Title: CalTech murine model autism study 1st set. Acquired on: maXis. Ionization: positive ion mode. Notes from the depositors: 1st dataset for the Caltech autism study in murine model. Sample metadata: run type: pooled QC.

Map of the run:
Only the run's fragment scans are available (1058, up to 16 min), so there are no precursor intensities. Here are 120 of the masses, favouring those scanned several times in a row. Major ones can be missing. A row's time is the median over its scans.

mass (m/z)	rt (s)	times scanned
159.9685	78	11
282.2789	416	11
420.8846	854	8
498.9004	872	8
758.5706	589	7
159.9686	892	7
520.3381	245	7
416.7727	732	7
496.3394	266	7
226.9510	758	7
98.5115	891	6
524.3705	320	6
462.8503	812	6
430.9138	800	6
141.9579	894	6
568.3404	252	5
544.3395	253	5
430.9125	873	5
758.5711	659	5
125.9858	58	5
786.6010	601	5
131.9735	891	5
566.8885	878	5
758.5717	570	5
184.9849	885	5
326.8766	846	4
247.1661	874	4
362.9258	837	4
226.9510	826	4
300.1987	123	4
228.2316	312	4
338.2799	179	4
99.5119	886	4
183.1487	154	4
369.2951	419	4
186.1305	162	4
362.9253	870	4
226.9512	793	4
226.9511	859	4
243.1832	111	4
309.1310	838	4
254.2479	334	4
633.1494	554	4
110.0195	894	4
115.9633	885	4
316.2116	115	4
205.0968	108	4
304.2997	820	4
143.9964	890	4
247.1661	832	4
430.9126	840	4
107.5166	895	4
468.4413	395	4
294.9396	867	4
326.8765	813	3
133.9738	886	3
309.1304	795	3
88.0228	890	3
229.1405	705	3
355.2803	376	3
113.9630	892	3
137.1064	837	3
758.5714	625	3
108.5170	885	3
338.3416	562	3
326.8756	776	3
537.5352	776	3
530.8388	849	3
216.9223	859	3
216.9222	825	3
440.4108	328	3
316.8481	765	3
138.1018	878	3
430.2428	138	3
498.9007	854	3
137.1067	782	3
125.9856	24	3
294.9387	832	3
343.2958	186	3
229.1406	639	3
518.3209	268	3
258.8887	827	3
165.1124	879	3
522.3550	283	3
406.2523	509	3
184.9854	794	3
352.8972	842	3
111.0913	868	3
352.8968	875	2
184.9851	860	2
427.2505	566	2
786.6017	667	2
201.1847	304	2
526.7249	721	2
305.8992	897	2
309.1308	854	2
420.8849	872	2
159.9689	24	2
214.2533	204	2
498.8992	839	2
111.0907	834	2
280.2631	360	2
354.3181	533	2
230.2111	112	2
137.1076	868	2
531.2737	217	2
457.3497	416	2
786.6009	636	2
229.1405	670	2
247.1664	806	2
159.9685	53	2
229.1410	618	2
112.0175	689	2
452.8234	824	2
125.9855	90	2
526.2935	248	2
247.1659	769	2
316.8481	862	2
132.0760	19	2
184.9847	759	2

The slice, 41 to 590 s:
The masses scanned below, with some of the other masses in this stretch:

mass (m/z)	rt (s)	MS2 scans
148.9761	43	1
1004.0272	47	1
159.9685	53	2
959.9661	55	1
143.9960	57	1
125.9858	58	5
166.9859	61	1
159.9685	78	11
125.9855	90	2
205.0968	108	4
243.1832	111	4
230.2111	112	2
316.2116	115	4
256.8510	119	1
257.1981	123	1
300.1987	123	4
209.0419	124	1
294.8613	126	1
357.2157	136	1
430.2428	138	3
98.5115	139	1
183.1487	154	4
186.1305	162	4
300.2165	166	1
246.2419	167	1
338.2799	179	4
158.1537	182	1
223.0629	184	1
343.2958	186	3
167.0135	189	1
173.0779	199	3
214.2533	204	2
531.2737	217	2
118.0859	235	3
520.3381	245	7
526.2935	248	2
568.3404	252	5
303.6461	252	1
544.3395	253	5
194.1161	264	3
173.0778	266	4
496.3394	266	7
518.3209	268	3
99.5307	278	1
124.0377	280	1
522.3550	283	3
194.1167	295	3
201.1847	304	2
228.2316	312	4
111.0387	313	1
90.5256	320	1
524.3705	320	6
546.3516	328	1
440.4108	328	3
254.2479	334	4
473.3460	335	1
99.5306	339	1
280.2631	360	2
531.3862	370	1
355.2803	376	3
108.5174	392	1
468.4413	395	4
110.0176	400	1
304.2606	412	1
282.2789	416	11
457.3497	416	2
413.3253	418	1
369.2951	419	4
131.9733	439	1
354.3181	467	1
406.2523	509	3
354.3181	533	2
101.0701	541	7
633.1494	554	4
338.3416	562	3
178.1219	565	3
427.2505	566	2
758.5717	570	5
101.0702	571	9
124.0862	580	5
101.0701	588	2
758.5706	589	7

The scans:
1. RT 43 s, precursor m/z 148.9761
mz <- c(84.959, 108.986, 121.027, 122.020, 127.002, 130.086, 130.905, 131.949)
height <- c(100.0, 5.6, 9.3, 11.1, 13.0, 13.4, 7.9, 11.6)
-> Probably not a sample metabolite as such: iron adduct ion, FeC2H7NO3+. This scan alone may not settle the call. (p = 0.93)

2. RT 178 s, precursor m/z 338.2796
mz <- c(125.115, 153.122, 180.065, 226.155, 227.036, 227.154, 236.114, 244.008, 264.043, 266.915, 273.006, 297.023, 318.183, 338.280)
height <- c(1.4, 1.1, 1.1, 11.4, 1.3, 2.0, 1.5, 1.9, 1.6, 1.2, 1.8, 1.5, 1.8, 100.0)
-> Not annotated.

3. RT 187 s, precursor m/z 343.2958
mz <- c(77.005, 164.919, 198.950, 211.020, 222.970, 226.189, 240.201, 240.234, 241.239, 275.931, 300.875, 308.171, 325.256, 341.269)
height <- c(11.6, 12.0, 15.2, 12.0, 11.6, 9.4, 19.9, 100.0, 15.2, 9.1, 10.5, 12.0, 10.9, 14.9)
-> Ion formula probably C19H39N2O3+.

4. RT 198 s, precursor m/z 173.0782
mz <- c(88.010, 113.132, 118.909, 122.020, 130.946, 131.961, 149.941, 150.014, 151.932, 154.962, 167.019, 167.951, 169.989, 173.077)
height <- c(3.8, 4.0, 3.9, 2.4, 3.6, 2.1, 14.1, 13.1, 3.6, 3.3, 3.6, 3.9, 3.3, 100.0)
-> Ion formula probably C6H14NaO4+. The call may need more than this one scan.

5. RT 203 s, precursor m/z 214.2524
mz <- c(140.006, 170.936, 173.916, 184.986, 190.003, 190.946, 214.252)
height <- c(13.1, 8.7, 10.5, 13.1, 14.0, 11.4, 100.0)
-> Ion formula probably C14H32N+.

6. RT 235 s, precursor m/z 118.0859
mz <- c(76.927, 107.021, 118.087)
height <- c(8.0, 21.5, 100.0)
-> Composition C5H12NO2+; not identified further. This scan alone may not settle the call.

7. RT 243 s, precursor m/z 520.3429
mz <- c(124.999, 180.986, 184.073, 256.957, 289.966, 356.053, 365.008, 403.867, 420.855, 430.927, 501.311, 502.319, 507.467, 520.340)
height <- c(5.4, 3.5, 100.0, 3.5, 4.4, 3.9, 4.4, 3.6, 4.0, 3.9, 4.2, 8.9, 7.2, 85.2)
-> Likely formula C26H50NO7P ([M+H]+, ion C26H51NO7P+). (p = 0.87). Class: Glycerophospholipids. This scan alone may not settle the call.
Peak assignments:
124.999 = C2H6O4P+
184.073 = C5H15NO4P+
520.340 = precursor

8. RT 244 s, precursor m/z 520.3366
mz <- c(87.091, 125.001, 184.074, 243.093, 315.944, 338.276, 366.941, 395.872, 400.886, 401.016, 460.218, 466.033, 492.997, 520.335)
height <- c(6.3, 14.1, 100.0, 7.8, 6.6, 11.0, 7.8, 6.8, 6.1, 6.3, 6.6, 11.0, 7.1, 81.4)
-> A weak lead: LPC 18:2, C26H50NO7P, [M+H]+. (p = 0.58)

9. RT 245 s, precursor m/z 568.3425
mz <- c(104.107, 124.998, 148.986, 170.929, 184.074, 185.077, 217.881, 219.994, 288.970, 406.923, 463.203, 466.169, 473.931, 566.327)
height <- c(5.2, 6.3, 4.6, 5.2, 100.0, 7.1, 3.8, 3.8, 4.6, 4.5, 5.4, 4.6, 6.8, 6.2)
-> A weak lead: LPC 22:6, C30H50NO7P, [M+H]+. (p = 0.50).
Peak assignments:
104.107 = C5H14NO+
184.074 = C5H15NO4P+

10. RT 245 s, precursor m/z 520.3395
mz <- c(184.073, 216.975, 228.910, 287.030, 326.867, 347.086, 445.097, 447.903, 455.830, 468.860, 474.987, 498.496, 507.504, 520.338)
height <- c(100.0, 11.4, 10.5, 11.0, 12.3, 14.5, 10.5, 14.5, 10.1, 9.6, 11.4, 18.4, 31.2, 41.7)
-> A weak lead: LPC 18:2, C26H50NO7P, [M+H]+.

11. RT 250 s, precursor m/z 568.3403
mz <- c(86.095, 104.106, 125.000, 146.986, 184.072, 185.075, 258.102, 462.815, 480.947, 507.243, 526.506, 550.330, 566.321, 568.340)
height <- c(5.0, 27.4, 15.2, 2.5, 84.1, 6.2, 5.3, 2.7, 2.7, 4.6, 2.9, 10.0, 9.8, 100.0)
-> A weak lead: LPC 22:6, C30H50NO7P, [M+H]+. (p = 0.62).
Peak assignments:
86.095 = C5H12N+
104.106 = C5H14NO+
125.000 = C2H6O4P+
184.072 = C5H15NO4P+
550.330 = C30H49NO6P+ loss of H2O
568.340 = precursor

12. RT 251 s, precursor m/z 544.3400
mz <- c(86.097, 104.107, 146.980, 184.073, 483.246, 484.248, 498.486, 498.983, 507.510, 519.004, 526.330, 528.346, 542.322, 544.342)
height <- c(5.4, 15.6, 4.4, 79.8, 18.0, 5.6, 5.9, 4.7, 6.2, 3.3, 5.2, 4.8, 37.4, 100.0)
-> A weak lead: LPC 20:4, C28H50NO7P, [M+H]+. (p = 0.69).
Peak assignments:
86.097 = C5H12N+
104.107 = C5H14NO+
184.073 = C5H15NO4P+
526.330 = C28H49NO6P+ loss of H2O
544.342 = precursor

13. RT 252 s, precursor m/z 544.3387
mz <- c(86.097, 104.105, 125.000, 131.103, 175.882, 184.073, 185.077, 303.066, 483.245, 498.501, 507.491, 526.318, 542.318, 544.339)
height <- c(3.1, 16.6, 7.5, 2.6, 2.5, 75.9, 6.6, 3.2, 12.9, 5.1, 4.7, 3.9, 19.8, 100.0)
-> Likely formula C28H50NO7P ([M+H]+, ion C28H51NO7P+). (p = 0.84). Class: Glycerophospholipids. This scan alone may not settle the call.
Peak assignments:
86.097 = C5H12N+
125.000 = C2H6O4P+
184.073 = C5H15NO4P+
544.339 = precursor

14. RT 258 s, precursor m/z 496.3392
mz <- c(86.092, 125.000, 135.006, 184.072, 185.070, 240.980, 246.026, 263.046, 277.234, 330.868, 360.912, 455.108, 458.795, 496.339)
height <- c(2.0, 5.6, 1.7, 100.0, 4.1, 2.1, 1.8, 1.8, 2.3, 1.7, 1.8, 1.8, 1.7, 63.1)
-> Composition C24H51NO7P+; not identified further. This scan alone may not settle the call. (p = 0.97).
Peak assignments:
125.000 = C2H6O4P+
184.072 = C5H15NO4P+
496.339 = precursor

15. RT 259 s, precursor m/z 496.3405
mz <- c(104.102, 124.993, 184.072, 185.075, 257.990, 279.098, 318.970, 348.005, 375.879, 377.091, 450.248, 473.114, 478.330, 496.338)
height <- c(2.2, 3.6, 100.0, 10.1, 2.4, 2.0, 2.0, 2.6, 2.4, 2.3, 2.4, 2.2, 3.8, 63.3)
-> Composition C24H51NO7P+; not identified further. This scan alone may not settle the call. (p = 0.97).
Peak assignments:
184.072 = C5H15NO4P+
496.338 = precursor

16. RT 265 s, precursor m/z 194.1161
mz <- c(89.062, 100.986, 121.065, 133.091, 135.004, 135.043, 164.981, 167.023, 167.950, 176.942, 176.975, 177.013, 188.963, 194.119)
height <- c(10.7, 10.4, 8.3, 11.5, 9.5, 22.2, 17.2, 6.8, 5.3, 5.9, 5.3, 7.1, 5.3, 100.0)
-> Losses from the precursor: C3H9N to 135.043.

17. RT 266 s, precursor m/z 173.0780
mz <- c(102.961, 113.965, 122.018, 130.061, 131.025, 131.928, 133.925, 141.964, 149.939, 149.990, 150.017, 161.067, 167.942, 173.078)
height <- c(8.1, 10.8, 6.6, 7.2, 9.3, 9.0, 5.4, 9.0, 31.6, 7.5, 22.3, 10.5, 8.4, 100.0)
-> Ion formula probably C6H14NaO4+. The call may need more than this one scan.

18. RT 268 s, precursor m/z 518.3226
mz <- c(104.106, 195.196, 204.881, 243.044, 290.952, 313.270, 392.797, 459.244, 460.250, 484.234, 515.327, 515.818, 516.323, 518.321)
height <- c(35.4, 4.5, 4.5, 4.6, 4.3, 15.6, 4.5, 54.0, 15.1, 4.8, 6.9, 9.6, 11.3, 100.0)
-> Probably LPC 16:0, C24H50NO7P, as [M+Na]+. (p = 0.75).
Peak assignments:
104.106 = C5H14NO+
459.244 = C21H41NaO7P+ loss of C3H9N
518.321 = precursor

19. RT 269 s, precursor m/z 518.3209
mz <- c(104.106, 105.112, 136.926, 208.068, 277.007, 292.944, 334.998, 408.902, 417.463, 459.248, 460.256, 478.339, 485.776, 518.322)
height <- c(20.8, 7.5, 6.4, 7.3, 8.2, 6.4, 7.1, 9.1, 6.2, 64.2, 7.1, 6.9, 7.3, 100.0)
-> Probably LPC 16:0, C24H50NO7P, as [M+Na]+. (p = 0.75).
Peak assignments:
104.106 = C5H14NO+
459.248 = C21H41NaO7P+ loss of C3H9N
518.322 = precursor

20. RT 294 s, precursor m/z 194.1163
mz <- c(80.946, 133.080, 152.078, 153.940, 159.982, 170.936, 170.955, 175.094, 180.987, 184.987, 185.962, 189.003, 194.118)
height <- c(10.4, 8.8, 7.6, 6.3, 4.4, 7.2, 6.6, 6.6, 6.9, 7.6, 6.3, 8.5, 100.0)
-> Ion formula probably C11H16NO2+. This scan alone may not settle the call.

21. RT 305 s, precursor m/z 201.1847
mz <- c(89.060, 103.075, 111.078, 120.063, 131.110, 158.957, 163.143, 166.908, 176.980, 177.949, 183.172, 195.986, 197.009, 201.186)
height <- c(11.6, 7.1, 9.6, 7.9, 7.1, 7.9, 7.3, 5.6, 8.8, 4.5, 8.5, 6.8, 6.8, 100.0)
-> Likely formula C12H24O2 ([M+H]+, ion C12H25O2+).

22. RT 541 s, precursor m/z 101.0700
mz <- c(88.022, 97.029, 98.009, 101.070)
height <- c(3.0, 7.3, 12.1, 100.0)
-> Ion formula probably C4H9N2O+. This scan alone may not settle the call.

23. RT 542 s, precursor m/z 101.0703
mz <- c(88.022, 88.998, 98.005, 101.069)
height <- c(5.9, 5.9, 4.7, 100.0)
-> Ion formula probably C4H9N2O+. This scan alone may not settle the call.

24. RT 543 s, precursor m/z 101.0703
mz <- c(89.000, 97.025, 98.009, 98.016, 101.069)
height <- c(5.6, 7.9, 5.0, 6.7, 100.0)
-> Ion formula probably C4H9N2O+.

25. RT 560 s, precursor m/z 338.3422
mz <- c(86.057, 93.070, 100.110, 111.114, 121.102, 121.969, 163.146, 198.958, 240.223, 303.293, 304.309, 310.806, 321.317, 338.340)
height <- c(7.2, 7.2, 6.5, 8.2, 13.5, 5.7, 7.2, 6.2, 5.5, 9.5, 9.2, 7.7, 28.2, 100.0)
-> Likely formula C22H43NO ([M+H]+, ion C22H44NO+).

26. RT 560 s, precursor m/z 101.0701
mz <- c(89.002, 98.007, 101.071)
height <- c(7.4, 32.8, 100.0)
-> Ion formula probably C4H9N2O+. This scan alone may not settle the call.

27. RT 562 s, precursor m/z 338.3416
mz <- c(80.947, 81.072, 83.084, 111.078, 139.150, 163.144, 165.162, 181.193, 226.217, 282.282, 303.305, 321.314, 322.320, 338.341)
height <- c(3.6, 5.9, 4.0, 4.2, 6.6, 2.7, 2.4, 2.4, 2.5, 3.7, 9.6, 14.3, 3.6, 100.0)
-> Probably FA 22:1 amide, C22H43NO, as [M+H]+.

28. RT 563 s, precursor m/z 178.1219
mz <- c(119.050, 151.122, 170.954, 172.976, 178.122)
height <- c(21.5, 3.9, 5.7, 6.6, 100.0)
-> Composition C11H16NO+; not identified further. This scan alone may not settle the call.

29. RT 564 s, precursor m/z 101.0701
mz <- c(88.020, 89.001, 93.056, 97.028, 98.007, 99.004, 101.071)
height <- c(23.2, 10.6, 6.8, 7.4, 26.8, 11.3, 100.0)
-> Ion formula probably C4H9N2O+. This scan alone may not settle the call.

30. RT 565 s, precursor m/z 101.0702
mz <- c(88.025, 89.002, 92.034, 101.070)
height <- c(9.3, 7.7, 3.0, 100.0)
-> Ion formula probably C4H9N2O+. This scan alone may not settle the call.

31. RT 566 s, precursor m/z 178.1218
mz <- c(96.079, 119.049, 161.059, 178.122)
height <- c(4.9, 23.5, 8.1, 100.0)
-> Ion formula probably C11H16NO+. (p = 0.89).
Peak assignments:
119.049 = C8H7O+ loss of C3H9N
178.122 = precursor

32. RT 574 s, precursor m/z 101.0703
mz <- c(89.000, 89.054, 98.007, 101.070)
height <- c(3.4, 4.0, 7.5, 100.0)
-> Ion formula probably C4H9N2O+. This scan alone may not settle the call.

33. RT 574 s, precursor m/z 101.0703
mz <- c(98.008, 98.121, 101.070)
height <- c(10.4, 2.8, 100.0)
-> Composition C4H9N2O+; not identified further. This scan alone may not settle the call.

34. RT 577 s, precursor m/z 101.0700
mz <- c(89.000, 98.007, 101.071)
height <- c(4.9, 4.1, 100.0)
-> Ion formula probably C4H9N2O+. This scan alone may not settle the call.

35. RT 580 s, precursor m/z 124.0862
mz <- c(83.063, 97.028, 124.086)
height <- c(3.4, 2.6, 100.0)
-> Composition C6H10N3+; not identified further. This scan alone may not settle the call.

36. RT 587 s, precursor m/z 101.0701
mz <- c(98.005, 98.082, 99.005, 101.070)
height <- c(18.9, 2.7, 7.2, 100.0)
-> Composition C4H9N2O+; not identified further. This scan alone may not settle the call.

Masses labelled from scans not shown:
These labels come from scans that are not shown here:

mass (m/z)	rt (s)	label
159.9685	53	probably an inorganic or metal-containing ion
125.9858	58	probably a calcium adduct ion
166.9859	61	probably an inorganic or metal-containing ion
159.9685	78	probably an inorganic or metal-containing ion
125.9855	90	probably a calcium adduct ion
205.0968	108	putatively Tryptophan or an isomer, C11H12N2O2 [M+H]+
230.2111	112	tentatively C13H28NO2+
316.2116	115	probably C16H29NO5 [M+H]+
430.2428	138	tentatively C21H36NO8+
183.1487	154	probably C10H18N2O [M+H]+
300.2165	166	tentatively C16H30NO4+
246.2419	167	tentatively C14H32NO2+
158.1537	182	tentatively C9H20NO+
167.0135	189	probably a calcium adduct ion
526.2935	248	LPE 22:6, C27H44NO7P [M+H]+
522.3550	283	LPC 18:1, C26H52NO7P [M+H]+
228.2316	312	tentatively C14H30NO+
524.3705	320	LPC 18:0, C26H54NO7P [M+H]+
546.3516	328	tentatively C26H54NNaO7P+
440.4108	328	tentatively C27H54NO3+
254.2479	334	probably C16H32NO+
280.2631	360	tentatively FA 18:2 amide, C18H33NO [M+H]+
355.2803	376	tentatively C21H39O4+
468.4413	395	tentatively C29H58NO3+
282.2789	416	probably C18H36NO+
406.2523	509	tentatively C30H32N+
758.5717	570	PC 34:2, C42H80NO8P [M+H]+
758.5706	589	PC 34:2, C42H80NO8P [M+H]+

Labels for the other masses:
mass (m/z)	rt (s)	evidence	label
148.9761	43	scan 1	probably an iron adduct ion
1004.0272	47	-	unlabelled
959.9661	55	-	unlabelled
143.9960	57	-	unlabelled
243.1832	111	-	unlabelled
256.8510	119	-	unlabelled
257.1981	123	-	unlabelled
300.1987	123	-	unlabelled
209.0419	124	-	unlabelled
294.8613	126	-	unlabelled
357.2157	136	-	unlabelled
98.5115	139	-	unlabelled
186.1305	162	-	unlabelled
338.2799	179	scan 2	unlabelled
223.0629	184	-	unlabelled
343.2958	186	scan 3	tentatively C19H39N2O3+
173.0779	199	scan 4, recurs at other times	tentatively C6H14NaO4+ (perhaps background, or a peak's tail)
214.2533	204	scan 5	tentatively C14H32N+
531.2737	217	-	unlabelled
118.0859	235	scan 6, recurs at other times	probably C5H12NO2+ (perhaps background, or a peak's tail)
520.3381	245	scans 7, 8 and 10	tentatively LPC 18:2, C26H50NO7P [M+H]+
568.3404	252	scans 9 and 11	tentatively LPC 22:6, C30H50NO7P [M+H]+
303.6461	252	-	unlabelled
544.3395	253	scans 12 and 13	tentatively LPC 20:4, C28H50NO7P [M+H]+
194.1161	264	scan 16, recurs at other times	unlabelled (perhaps background, or a peak's tail)
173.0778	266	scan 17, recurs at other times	tentatively C6H14NaO4+ (perhaps background, or a peak's tail)
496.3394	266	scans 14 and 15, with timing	probably [M+H]+ of the molecule that gives 518.3209 (likely LPC 16:0)
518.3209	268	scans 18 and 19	likely LPC 16:0, C24H50NO7P [M+Na]+
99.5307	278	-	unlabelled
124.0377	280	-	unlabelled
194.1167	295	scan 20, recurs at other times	tentatively C11H16NO2+ (perhaps background, or a peak's tail)
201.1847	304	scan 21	probably C12H24O2 [M+H]+
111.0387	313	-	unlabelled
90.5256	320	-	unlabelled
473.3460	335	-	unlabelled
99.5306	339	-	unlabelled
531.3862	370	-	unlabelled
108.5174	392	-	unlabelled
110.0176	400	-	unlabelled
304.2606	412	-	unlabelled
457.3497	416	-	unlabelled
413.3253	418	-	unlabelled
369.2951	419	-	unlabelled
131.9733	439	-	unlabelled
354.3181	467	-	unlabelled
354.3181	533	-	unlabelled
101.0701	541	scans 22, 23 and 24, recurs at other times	tentatively C4H9N2O+ (perhaps background, or a peak's tail)
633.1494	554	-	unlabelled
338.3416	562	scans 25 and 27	likely FA 22:1 amide, C22H43NO [M+H]+, usually a lab contaminant
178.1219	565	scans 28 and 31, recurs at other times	probably C11H16NO+ (perhaps background, or a peak's tail)
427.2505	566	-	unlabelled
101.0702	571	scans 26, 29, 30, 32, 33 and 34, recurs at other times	tentatively C4H9N2O+ (perhaps background, or a peak's tail)
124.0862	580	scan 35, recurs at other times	probably C6H10N3+ (perhaps background, or a peak's tail)
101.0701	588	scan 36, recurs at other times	probably C4H9N2O+ (perhaps background, or a peak's tail)

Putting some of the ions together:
- At 268 s, 2 masses probably come from one molecule, likely LPC 16:0 (C24H50NO7P): 518.3209 [M+Na]+ and 496.3394 [M+H]+.